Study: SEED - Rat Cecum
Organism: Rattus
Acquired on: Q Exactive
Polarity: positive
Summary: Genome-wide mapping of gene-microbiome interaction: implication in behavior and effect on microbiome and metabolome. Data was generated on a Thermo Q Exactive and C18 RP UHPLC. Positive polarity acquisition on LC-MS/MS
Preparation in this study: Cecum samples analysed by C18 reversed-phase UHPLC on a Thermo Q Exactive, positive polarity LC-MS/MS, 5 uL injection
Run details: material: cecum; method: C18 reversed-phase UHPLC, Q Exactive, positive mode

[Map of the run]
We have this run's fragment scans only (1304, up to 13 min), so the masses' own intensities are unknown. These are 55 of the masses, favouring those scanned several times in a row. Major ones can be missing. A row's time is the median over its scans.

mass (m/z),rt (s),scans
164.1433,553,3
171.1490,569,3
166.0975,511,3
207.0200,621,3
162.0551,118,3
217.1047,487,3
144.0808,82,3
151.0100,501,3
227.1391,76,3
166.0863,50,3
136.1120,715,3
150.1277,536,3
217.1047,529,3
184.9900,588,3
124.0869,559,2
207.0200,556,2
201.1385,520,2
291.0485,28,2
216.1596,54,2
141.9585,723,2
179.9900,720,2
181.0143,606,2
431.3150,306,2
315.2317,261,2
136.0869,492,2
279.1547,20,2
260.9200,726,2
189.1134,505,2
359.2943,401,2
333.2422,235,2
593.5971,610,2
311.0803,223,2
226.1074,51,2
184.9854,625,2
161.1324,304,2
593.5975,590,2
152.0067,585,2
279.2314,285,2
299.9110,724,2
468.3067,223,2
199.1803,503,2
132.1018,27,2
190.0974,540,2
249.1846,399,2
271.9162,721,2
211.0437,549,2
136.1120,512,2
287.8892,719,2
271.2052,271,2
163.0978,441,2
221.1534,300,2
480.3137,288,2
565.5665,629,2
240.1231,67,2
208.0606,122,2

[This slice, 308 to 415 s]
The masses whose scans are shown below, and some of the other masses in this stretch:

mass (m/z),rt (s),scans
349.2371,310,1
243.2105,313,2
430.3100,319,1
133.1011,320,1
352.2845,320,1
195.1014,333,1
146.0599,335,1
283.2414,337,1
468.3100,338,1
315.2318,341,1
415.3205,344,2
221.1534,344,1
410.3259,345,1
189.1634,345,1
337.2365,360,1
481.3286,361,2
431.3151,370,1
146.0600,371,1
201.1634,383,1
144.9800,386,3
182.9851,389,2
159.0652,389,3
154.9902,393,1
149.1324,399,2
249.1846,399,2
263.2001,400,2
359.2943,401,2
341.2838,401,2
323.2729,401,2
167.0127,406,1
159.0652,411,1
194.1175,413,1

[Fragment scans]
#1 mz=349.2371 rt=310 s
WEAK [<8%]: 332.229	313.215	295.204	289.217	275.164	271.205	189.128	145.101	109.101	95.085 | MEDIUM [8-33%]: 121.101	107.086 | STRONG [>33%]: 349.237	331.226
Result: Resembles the [M+H]+ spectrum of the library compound (COC(=O)CCC(C)C1CCC2C3CC(=O)C4CC(O)CCC4(C)C3CCC12C, m/z 405.2999); the precursor differs by -C4H8. Formula C21H32O4, [M+H]+. The link is tentative.
Assigned peaks:
- 95.085 C7H11+
- 107.086 C8H11+
- 109.101 C8H13+
- 121.101 C9H13+
- 145.101 C11H13+
- 189.128 C13H17O+
- 313.215 C21H29O2+ (loss of 2 H2O)
- 331.226 C21H31O3+ (loss of H2O)
- 349.237 precursor

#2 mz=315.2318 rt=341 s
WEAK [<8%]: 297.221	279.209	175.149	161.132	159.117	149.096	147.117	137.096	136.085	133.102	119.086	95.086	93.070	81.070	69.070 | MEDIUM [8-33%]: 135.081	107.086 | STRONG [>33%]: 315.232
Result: Composition C21H31O2+; not identified further. (p = 1.00). Class: Steroids and steroid derivatives.
Assigned peaks:
- 69.070 C5H9+
- 81.070 C6H9+
- 93.070 C7H9+
- 95.086 C7H11+
- 107.086 C8H11+
- 119.086 C9H11+
- 133.102 C10H13+
- 135.081 C9H11O+
- 137.096 C9H13O+
- 147.117 C11H15+
- 149.096 C10H13O+
- 159.117 C12H15+
- 161.132 C12H17+
- 175.149 C13H19+
- 297.221 C21H29O+ (loss of H2O)
- 315.232 precursor

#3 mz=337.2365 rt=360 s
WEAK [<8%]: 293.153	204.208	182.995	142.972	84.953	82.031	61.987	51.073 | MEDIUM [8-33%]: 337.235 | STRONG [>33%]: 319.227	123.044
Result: Composition C20H33O4+; not identified further. (p = 0.97).
Assigned peaks:
- 123.044 C7H7O2+
- 319.227 C20H31O3+ (loss of H2O)
- 337.235 precursor

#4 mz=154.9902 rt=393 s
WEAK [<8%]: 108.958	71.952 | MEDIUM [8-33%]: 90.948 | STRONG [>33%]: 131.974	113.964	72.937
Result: Reads as inorganic or metal-containing ion. (p = 0.80)

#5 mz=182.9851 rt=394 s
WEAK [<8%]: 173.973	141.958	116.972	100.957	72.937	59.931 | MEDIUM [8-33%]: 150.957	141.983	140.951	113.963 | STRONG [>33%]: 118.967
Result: Reads as inorganic or metal-containing ion. (p = 0.80)

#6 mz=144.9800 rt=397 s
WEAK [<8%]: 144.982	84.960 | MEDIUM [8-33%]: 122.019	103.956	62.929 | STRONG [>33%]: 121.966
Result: Reads as inorganic or metal-containing ion. (p = 0.80)

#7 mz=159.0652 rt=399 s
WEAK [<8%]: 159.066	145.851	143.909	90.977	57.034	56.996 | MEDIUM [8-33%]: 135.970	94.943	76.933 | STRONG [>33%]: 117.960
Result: Reads as inorganic or metal-containing ion. (p = 0.80)

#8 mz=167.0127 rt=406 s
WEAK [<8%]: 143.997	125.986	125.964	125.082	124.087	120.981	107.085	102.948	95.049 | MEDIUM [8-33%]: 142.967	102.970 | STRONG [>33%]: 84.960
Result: Reads as inorganic or metal-containing ion. (p = 0.80)

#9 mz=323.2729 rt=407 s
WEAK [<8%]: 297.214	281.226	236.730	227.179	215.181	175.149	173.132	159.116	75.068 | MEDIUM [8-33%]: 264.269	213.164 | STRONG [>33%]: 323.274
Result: Composition C24H35+; not identified further. A better scan would help confirm this. (p = 0.94).
Ranked candidates for C24H38O2 [M+H-2H2O]+:
- CC(CCC=O)C1CCC2C3CCC4CC(=O)CCC4(C)C3CCC12C: 0.10
- CC(CCC=O)C1CCC2C3C(=O)CC4CCCCC4(C)C3CCC12C: 0.07
- CC(CCC=O)C1CCC2C3CCC4CCCCC4(C)C3CC(=O)C12C: 0.05
- CCCC(C)C1CCC2C3CCC4CC(=O)CCC4(C)C3CC(=O)C12C: 0.05
- none of these: 0.73
Assigned peaks:
- 159.116 C12H15+
- 173.132 C13H17+
- 175.149 C13H19+
- 213.164 C16H21+
- 227.179 C17H23+ (loss of C7H12)
- 281.226 C21H29+ (loss of C3H6)
- 323.274 precursor

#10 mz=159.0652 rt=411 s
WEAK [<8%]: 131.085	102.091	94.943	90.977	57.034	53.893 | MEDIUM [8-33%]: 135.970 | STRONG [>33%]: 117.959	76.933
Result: Reads as inorganic or metal-containing ion. (p = 0.80)

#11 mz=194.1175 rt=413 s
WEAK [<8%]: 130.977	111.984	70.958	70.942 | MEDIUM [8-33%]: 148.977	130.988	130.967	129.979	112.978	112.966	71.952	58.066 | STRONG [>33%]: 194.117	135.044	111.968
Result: Ion C11H16NO2+, likely [M]+ of C11H16NO2; structure open.

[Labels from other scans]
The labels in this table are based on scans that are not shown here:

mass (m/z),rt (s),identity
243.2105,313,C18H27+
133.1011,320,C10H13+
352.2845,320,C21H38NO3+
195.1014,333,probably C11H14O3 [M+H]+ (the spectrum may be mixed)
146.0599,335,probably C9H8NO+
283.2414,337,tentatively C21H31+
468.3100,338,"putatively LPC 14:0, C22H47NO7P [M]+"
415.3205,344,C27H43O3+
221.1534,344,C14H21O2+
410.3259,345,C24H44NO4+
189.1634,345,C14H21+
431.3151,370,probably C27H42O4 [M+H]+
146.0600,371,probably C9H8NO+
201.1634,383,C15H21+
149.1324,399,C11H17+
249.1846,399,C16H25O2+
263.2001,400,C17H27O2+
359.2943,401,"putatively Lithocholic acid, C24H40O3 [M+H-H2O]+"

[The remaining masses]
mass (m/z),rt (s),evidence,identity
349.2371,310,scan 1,probably C21H32O4 [M+H]+
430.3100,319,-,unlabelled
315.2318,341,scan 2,C21H31O2+
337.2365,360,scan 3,C20H33O4+
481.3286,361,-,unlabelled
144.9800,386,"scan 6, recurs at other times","probably an inorganic or metal-containing ion (perhaps background, or a peak's tail)"
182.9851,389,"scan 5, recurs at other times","probably an inorganic or metal-containing ion (perhaps background, or a peak's tail)"
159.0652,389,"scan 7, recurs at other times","probably an inorganic or metal-containing ion (perhaps background, or a peak's tail)"
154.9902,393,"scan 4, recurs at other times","probably an inorganic or metal-containing ion (perhaps background, or a peak's tail)"
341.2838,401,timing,probably [M+H-2H2O]+ of the molecule that gives 359.2943 (putatively Lithocholic acid)
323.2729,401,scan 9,probably C24H35+
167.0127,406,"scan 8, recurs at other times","probably an inorganic or metal-containing ion (perhaps background, or a peak's tail)"
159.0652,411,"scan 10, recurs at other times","probably an inorganic or metal-containing ion (perhaps background, or a peak's tail)"
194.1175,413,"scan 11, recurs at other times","probably C11H16NO2 [M]+ (perhaps background, or a peak's tail)"

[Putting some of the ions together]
- At 401 s, 2 masses probably come from one molecule, putatively Lithocholic acid (C24H40O3): 359.2943 [M+H-H2O]+ and 341.2838 [M+H-2H2O]+.